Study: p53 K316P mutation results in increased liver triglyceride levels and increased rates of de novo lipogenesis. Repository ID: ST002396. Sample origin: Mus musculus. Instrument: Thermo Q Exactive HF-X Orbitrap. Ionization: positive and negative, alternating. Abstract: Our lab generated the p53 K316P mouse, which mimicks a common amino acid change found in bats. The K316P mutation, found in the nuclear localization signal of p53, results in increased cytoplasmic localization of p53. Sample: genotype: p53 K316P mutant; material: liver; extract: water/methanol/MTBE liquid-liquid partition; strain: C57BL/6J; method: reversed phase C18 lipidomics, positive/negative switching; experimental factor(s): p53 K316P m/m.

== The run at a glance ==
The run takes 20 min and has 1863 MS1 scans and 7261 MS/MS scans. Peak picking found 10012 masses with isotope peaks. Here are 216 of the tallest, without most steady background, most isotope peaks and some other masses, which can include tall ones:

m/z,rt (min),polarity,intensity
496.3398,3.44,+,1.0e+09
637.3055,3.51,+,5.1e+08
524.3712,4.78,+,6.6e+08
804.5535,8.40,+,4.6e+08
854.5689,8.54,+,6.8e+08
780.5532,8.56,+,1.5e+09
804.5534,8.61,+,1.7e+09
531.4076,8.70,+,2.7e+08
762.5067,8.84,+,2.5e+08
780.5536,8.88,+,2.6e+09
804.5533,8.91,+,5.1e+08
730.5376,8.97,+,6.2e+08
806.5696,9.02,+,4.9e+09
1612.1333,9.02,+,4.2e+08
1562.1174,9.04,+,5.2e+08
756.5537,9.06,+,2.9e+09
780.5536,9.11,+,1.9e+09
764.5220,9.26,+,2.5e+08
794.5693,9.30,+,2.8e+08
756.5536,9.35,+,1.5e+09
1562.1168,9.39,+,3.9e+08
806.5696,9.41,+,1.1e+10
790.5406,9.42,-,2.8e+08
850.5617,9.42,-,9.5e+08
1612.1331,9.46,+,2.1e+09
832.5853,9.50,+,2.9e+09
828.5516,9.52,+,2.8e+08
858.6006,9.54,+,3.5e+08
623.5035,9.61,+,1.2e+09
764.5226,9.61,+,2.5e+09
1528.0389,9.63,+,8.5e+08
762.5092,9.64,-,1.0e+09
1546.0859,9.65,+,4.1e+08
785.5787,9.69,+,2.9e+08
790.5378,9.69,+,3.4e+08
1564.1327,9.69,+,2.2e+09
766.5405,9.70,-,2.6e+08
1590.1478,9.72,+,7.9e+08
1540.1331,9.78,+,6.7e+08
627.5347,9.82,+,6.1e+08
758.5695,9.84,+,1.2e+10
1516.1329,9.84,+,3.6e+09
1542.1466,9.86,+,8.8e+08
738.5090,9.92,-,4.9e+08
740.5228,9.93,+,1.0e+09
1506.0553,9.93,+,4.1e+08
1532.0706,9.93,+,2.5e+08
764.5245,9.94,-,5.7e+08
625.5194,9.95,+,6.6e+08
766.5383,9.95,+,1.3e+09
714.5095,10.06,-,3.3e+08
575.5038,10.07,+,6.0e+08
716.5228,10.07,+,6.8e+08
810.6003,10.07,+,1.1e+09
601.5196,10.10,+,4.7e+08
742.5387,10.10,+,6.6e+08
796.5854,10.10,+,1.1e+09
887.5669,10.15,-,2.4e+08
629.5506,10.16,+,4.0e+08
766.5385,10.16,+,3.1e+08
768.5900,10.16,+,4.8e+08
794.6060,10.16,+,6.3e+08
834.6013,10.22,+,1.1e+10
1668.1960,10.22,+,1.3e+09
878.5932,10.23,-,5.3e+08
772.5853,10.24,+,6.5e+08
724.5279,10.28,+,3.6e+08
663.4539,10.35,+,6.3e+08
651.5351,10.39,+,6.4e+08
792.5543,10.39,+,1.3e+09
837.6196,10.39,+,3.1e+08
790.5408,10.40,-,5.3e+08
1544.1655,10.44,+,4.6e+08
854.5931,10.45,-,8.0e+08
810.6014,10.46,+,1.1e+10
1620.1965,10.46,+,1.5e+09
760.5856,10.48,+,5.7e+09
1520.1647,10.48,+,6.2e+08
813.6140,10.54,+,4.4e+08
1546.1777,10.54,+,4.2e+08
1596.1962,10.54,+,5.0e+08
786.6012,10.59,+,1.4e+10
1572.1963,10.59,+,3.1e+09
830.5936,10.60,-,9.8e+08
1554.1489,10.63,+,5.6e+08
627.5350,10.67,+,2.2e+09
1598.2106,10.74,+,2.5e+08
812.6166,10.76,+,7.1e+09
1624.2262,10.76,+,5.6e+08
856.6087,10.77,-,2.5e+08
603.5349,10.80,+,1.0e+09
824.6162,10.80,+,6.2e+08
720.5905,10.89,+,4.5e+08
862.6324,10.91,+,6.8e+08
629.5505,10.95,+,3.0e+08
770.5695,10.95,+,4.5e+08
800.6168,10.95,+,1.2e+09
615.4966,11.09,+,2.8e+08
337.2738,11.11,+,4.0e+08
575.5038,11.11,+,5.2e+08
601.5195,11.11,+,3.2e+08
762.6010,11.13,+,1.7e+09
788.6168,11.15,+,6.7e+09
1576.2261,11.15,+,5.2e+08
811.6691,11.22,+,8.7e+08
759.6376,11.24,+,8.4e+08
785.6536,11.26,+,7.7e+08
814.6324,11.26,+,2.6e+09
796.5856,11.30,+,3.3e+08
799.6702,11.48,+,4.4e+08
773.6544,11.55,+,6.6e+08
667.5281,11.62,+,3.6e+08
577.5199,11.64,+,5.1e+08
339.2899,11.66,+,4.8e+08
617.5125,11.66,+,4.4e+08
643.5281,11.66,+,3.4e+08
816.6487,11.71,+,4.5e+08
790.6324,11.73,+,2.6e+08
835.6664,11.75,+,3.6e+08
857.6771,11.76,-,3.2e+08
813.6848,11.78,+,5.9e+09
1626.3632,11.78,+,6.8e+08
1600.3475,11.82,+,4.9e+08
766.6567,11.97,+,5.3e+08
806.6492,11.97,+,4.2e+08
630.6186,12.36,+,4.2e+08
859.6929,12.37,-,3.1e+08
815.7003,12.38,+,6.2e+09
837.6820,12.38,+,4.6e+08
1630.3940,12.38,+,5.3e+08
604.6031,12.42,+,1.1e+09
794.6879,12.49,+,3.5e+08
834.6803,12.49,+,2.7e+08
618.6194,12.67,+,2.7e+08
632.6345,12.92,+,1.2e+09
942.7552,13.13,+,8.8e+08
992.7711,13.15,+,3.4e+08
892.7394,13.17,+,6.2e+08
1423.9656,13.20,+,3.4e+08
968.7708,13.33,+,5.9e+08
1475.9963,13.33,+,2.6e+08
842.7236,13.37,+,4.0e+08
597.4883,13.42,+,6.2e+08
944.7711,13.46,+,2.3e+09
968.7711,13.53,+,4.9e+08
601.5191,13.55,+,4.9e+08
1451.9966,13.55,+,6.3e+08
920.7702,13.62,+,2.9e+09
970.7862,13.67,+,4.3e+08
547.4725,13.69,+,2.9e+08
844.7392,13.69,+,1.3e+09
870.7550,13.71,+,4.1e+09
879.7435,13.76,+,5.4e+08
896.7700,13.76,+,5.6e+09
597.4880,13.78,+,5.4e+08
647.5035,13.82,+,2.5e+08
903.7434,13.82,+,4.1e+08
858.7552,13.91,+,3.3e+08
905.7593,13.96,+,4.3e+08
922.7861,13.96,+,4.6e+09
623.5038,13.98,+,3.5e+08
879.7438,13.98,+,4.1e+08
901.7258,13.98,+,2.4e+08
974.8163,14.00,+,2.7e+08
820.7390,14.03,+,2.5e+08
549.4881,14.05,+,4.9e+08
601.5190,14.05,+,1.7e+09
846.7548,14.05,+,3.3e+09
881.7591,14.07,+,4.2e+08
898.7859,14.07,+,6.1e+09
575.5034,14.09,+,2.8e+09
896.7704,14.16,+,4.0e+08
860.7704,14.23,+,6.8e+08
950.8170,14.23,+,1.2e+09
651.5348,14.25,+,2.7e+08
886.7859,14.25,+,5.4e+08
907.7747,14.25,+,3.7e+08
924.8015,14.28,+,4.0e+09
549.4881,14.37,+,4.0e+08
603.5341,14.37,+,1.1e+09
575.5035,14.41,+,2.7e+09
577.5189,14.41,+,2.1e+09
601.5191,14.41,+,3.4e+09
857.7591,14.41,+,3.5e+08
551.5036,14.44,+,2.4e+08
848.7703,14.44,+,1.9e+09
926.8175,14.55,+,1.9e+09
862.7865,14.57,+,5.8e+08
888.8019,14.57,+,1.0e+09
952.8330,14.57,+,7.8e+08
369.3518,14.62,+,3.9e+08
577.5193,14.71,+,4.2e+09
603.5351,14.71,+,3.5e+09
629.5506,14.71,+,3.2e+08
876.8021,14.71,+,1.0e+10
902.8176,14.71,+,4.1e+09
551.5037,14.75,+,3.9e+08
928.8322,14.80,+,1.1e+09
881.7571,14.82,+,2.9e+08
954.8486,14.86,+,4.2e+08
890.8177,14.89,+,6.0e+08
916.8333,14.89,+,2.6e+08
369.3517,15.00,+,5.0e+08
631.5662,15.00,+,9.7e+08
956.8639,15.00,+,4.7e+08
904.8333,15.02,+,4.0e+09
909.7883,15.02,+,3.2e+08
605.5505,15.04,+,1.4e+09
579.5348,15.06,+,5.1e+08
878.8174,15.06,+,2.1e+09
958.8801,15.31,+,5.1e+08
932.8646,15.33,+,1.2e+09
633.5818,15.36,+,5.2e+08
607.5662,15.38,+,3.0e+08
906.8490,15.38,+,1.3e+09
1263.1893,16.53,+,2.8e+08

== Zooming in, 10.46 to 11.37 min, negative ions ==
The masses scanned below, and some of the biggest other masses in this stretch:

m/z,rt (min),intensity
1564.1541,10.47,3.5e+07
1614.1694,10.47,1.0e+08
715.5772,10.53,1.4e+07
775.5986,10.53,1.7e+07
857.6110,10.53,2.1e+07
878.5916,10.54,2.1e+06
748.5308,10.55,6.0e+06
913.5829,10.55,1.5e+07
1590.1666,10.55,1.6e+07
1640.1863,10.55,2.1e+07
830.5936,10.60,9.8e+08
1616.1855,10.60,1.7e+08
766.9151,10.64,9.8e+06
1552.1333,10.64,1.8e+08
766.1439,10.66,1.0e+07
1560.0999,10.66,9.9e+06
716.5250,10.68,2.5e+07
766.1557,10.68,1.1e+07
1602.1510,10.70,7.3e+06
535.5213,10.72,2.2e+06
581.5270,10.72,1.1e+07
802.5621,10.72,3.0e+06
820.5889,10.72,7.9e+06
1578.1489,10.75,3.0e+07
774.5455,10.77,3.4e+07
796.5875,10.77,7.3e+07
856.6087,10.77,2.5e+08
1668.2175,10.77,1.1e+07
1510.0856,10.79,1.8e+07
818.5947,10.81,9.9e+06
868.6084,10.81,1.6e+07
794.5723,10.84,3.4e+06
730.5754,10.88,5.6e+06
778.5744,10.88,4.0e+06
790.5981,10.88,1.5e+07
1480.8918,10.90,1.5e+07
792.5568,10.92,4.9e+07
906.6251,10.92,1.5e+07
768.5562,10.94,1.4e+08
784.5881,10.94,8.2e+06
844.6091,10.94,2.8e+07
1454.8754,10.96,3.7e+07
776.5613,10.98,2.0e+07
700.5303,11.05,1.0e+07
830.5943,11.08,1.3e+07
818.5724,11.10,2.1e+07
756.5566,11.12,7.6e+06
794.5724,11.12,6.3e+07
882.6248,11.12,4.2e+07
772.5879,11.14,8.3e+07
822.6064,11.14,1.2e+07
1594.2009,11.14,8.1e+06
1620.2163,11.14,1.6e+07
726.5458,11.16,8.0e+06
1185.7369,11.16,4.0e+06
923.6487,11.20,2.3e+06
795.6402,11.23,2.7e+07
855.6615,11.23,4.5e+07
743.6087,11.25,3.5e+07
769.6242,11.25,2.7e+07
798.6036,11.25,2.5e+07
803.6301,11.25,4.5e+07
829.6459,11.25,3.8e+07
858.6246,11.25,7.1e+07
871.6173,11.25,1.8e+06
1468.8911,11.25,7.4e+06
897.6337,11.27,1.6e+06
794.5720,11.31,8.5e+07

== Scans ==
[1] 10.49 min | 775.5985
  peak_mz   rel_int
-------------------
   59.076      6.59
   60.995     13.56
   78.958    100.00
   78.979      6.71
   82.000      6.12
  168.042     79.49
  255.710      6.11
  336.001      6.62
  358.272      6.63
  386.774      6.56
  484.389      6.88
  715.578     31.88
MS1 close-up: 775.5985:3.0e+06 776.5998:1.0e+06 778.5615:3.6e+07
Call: Ion formula probably C42H84N2O8P-. This ion alone may not settle the call.

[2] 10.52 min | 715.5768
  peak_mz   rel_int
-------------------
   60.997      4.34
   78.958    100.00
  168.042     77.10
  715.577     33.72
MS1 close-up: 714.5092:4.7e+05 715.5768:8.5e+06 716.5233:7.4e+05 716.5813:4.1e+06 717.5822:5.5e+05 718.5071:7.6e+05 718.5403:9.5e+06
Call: Elutes with scan 1, which has this ion among its fragments, so it may be a piece broken off in the ion source. From this scan alone: Composition C40H80N2O6P-; not identified further. A better scan would help confirm this.

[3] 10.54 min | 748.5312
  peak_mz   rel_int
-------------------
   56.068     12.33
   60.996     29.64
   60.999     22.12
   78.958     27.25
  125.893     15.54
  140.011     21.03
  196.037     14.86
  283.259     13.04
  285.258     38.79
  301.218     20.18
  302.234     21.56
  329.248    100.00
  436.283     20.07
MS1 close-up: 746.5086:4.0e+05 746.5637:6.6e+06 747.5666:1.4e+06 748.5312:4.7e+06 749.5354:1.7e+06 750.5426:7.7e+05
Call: Composition C43H75NO7P-; not identified further. A better scan would help confirm this.

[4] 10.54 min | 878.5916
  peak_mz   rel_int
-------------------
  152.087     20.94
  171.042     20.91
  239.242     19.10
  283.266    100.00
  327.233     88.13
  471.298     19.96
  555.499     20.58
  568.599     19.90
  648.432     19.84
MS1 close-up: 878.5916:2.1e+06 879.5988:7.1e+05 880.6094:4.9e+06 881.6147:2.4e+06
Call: Likely the lipid PC 40:6 (C48H84NO8P, [M+HCOO]-).
Fragment ions:
- 283.266 C18H35O2-

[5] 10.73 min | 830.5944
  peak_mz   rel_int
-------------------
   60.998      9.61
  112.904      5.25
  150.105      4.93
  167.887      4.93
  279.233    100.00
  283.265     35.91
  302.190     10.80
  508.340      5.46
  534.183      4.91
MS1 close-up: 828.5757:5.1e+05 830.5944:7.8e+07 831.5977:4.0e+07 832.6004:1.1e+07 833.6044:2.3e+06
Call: A weak lead: PC 36:2, C44H84NO8P, [M+HCOO]-.
Fragment ions:
- 279.233 C18H31O2-
- 283.265 C18H35O2-
- 302.190 C15H29NO3P-

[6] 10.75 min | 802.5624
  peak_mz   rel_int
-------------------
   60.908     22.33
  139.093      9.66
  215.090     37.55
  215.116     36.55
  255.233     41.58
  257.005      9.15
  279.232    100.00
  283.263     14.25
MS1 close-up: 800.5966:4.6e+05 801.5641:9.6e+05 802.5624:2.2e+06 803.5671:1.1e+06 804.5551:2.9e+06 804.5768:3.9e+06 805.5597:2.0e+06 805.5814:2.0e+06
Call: Composition C43H81NO10P-; not identified further. A better scan would help confirm this.

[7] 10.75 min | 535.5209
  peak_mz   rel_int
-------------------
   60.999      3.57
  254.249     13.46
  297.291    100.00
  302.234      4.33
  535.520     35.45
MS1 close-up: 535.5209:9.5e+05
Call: Ion formula probably C34H67N2O2-. This ion alone may not settle the call.
Fragment ions:
- 254.249 C16H32NO-
- 297.291 C18H37N2O-
- 535.520 C34H67N2O2- (precursor)

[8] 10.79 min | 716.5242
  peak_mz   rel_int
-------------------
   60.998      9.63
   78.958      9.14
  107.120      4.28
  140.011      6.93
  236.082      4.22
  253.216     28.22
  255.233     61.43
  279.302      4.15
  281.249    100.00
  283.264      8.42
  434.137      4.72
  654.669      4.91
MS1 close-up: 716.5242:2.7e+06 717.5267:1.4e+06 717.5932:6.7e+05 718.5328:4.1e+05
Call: Ion formula probably C39H75NO8P-. The call may need more than this one scan.
Fragment ions:
- 255.233 C16H31O2-
- 281.249 C18H33O2-

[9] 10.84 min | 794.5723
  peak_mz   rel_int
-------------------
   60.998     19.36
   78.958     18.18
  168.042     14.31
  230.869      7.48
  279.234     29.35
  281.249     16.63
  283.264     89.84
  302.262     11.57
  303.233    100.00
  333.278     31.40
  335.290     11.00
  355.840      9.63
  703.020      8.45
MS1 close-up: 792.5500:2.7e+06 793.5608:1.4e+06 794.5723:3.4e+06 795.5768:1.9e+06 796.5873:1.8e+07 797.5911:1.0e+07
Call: Composition C45H81NO8P-; not identified further.

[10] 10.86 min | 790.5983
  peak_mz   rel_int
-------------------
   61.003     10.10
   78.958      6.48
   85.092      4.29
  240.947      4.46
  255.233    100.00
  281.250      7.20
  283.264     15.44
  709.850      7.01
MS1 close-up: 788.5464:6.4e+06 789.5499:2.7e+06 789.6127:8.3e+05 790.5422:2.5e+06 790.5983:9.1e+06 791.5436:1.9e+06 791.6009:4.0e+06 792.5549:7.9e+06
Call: Likely the lipid PE O-36:1 (C41H82NO7P, [M+CH3COO]-). This ion alone may not settle the call.
Fragment ions:
- 255.233 C16H31O2-
- 281.250 C18H33O2-
- 283.264 C18H35O2-

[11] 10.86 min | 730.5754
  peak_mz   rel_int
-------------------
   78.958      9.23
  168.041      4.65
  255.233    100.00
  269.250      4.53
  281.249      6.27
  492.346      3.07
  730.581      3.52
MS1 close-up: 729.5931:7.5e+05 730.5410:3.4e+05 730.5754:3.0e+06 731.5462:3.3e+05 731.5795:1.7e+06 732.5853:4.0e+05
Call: Appears at about the same time as scan 10, and the two masses fit one molecule, C41H82NO7P, as [M+CH3COO]- there and [M-H]- here. The ion is then C41H81NO7P-.
Fragment ions:
- 255.233 C16H31O2-
- 269.250 C17H33O2-
- 281.249 C18H33O2-
- 730.581 C41H81NO7P- (precursor)

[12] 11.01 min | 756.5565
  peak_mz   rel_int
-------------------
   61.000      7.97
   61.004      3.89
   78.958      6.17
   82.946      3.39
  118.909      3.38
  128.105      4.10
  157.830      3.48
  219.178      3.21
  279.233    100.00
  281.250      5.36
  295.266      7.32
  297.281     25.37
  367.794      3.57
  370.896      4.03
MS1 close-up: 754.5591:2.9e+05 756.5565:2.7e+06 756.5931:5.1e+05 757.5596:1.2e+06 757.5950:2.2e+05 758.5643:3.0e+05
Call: Likely the lipid PC 34:2 (C42H80NO8P, [M-H]-). This ion alone may not settle the call.
Fragment ions:
- 78.958 O3P-
- 279.233 C18H31O2-
- 281.250 C18H33O2-
- 295.266 C19H35O2-
- 297.281 C19H37O2-

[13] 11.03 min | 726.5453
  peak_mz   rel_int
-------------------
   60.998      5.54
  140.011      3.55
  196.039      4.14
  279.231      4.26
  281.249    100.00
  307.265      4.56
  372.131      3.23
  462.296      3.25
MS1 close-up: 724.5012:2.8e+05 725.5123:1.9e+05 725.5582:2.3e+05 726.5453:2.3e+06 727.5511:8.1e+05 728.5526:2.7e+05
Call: Ion C41H77NO7P-, likely [M-H]- of C41H78NO7P; structure open. Class: Glycerophospholipids.
Fragment ions:
- 196.039 C5H11NO5P-
- 281.249 C18H33O2-
- 307.265 C20H35O2-

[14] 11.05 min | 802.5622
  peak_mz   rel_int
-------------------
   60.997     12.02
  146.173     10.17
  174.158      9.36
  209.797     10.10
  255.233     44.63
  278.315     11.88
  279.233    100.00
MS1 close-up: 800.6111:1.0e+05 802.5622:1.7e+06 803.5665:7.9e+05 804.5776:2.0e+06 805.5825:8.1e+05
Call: Composition C43H81NO10P-; not identified further. Class: Glycerophospholipids. A better scan would help confirm this.
Fragment ions:
- 279.233 C18H31O2-

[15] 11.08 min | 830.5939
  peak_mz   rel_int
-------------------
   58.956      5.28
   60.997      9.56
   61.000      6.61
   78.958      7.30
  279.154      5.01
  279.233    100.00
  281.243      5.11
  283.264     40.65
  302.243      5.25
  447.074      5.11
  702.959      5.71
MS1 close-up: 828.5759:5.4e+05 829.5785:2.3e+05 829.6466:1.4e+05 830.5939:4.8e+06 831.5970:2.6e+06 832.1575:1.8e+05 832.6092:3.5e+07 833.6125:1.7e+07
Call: A weak lead: PC 36:2, C44H84NO8P, [M+HCOO]-.
Fragment ions:
- 279.233 C18H31O2-
- 283.264 C18H35O2-

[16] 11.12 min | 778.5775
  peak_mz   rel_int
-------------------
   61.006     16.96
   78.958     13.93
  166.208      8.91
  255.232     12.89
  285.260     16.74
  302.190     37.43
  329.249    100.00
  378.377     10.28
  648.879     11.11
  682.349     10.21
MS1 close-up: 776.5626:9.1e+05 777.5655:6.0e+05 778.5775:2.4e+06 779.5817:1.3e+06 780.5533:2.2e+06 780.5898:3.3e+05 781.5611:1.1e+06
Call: Ion formula probably C45H81NO7P-.
Fragment ions:
- 285.260 C21H33-
- 302.190 C15H29NO3P-
- 329.249 C22H33O2-
- 378.377 C25H48NO-

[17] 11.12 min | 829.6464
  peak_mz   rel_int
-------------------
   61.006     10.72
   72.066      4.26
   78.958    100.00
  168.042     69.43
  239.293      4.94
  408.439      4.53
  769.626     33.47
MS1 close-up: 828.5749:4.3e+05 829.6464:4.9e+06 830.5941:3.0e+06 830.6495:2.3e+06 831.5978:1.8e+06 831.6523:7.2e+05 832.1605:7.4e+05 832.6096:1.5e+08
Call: Neutral losses: C2H4O2 to 769.626. By mass alone: 168.042 C6H6N3O3-.

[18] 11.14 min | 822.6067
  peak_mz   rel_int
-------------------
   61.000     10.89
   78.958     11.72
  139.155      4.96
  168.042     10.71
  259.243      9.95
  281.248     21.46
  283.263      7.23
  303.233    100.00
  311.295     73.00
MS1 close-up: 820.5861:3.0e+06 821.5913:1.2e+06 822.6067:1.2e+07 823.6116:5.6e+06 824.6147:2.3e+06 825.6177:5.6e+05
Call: Ion formula probably C47H85NO8P-. This ion alone may not settle the call.
Fragment ions:
- 259.243 C19H31-
- 303.233 C20H31O2-
- 311.295 C20H39O2-

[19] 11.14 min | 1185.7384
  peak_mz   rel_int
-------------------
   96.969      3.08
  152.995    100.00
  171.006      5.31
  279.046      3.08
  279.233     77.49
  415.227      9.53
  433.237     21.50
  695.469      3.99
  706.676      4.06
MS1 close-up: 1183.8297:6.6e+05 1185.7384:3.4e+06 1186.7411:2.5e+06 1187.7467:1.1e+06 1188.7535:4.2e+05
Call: Ion C63H111O16P2-, likely [M-H]- of C63H112O16P2; structure open.

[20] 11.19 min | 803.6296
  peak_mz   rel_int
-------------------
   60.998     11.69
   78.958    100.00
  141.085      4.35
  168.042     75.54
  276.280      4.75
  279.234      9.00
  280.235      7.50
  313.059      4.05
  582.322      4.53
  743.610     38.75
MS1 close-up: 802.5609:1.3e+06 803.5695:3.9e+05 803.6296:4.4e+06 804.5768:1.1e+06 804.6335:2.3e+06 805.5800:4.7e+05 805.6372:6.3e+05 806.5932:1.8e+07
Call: sphingomyelin; SM 38:1;O2; C43H87N2O6P; [M+HCOO]-. Only the total of carbons and double bonds is known.
Fragment ions:
- 279.234 C18H31O2-
- 743.610 C42H84N2O6P- (loss of C2H4O2)

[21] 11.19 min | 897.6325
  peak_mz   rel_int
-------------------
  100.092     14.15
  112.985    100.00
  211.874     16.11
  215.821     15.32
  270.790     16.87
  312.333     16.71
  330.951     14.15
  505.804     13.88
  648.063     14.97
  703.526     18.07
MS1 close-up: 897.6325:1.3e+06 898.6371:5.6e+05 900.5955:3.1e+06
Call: Composition C47H91N2NaO10P-; not identified further. This ion alone may not settle the call.

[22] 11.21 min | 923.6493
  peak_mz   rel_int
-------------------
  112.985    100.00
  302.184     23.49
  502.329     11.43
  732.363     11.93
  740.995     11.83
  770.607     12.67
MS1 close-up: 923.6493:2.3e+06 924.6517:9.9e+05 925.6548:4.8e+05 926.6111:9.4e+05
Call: Composition C49H93N2NaO10P-; not identified further. This ion alone may not settle the call.

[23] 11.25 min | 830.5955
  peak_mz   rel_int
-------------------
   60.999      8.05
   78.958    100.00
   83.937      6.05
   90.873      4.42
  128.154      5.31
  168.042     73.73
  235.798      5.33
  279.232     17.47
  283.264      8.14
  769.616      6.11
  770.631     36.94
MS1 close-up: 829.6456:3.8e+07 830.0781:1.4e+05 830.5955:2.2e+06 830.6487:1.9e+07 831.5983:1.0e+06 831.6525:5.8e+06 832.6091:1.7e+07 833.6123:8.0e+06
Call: Composition C45H85NO10P-; not identified further. A better scan would help confirm this. The spectrum may be mixed.

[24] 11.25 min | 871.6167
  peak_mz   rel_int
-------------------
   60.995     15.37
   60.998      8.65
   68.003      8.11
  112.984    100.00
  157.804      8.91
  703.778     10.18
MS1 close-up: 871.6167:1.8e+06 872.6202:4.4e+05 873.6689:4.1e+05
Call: Appears at about the same time as scan 20, and the two masses fit one molecule, C43H87N2O6P, as [M+HCOO]- there and [M+HCOO+HCOONa]- here. So this ion is probably C45H89N2NaO10P-.

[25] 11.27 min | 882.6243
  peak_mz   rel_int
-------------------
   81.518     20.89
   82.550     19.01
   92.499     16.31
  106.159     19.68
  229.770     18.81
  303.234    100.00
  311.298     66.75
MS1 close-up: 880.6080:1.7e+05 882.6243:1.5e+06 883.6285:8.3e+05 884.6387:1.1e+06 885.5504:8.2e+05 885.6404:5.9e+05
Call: Likely the lipid PC 40:4 (C48H88NO8P, [M+HCOO]-).
Fragment ions:
- 303.234 C20H31O2-
- 311.298 C20H39O2-

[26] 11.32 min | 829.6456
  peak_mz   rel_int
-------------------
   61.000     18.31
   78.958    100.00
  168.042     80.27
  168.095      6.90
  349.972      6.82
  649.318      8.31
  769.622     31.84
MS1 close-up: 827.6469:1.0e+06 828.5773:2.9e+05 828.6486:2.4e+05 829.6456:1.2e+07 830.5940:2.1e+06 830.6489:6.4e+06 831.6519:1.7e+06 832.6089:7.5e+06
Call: Ion formula probably C46H90N2O8P-. This ion alone may not settle the call.

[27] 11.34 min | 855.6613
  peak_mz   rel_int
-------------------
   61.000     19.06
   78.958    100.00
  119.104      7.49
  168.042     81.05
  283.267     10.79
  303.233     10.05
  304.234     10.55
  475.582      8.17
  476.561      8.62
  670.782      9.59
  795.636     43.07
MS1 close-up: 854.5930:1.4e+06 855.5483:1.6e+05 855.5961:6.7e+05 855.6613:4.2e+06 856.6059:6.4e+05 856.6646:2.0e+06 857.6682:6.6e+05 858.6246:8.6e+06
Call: sphingomyelin; SM 42:3;O2; C47H91N2O6P; [M+HCOO]-.
Fragment ions:
- 303.233 C20H31O2-

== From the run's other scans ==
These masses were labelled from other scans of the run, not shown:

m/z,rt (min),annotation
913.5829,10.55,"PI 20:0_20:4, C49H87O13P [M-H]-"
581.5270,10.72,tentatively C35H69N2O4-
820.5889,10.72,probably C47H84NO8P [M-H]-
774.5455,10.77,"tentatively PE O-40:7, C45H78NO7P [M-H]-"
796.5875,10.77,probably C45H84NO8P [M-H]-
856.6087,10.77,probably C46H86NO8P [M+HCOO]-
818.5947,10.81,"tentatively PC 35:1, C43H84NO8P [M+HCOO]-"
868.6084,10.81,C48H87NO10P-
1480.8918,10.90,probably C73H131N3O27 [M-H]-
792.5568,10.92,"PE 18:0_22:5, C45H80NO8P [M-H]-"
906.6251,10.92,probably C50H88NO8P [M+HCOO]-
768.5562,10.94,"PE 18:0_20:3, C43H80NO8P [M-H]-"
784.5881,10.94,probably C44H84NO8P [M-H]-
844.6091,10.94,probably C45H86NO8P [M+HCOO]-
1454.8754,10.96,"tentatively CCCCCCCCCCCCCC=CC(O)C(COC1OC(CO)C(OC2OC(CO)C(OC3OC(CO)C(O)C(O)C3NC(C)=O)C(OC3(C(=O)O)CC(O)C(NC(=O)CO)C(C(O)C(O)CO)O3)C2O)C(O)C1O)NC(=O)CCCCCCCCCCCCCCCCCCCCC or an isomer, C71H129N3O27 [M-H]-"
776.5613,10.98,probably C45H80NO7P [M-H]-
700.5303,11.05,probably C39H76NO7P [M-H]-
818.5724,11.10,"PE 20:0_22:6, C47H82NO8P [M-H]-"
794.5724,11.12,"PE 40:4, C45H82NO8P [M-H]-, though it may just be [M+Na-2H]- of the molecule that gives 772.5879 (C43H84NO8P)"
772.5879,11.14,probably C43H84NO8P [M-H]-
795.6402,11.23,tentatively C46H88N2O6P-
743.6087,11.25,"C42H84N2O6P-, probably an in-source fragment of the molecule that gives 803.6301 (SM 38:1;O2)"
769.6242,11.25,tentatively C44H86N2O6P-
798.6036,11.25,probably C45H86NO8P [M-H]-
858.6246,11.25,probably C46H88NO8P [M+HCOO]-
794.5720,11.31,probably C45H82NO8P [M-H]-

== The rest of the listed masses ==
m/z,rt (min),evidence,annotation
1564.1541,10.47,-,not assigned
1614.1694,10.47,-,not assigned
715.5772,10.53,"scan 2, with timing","C40H80N2O6P-, probably an in-source fragment of the molecule that gives 775.5986 (tentatively C42H84N2O8P-)"
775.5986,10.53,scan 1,tentatively C42H84N2O8P-
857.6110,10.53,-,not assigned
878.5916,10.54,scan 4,"likely PC 40:6, C48H84NO8P [M+HCOO]-"
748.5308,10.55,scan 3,probably C43H75NO7P-
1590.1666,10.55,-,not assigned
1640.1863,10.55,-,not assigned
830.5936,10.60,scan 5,"tentatively PC 36:2, C44H84NO8P [M+HCOO]-"
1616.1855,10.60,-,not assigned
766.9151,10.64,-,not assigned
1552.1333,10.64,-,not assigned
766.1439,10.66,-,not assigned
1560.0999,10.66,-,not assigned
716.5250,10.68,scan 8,tentatively C39H75NO8P-
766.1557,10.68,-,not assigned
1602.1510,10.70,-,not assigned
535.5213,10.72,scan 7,tentatively C34H67N2O2-
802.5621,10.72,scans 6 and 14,probably C43H81NO10P-
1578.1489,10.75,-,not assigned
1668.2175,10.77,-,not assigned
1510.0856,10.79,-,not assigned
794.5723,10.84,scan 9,probably C45H81NO8P-
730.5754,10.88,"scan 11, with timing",probably [M-H]- of the molecule that gives 790.5981 (likely PE O-36:1)
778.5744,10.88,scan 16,tentatively C45H81NO7P-
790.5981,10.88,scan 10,"likely PE O-36:1, C41H82NO7P [M+CH3COO]-"
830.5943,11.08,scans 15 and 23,"tentatively PC 36:2, C44H84NO8P [M+HCOO]-"
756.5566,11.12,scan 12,"likely PC 34:2, C42H80NO8P [M-H]-"
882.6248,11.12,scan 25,"likely PC 40:4, C48H88NO8P [M+HCOO]-"
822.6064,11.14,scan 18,tentatively C47H85NO8P-
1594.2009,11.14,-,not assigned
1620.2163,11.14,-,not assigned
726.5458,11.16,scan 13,probably C41H78NO7P [M-H]-
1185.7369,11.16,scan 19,probably C63H112O16P2 [M-H]-
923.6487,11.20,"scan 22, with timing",probably [M+HCOO+HCOONa]- of the molecule that gives 855.6615 (SM 42:3;O2)
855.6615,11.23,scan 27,"SM 42:3;O2, C47H91N2O6P [M+HCOO]-"
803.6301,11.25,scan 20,"SM 38:1;O2, C43H87N2O6P [M+HCOO]-"
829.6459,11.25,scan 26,tentatively C46H90N2O8P-
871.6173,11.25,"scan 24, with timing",probably [M+HCOO+HCOONa]- of the molecule that gives 803.6301 (SM 38:1;O2)
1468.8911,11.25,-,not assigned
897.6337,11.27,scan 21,probably C47H91N2NaO10P-

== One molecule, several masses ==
- At 10.88 min, 2 masses probably come from one molecule, likely PE O-36:1 (C41H82NO7P): 790.5981 [M+CH3COO]- and 730.5754 [M-H]-.
- At 11.23 min, 2 masses probably come from one molecule, SM 42:3;O2 (C47H91N2O6P): 855.6615 [M+HCOO]- and 923.6487 [M+HCOO+HCOONa]-.
- At 11.25 min, 3 masses probably come from one molecule, SM 38:1;O2 (C43H87N2O6P): 803.6301 [M+HCOO]-, 871.6173 [M+HCOO+HCOONa]- and 743.6087 fragment.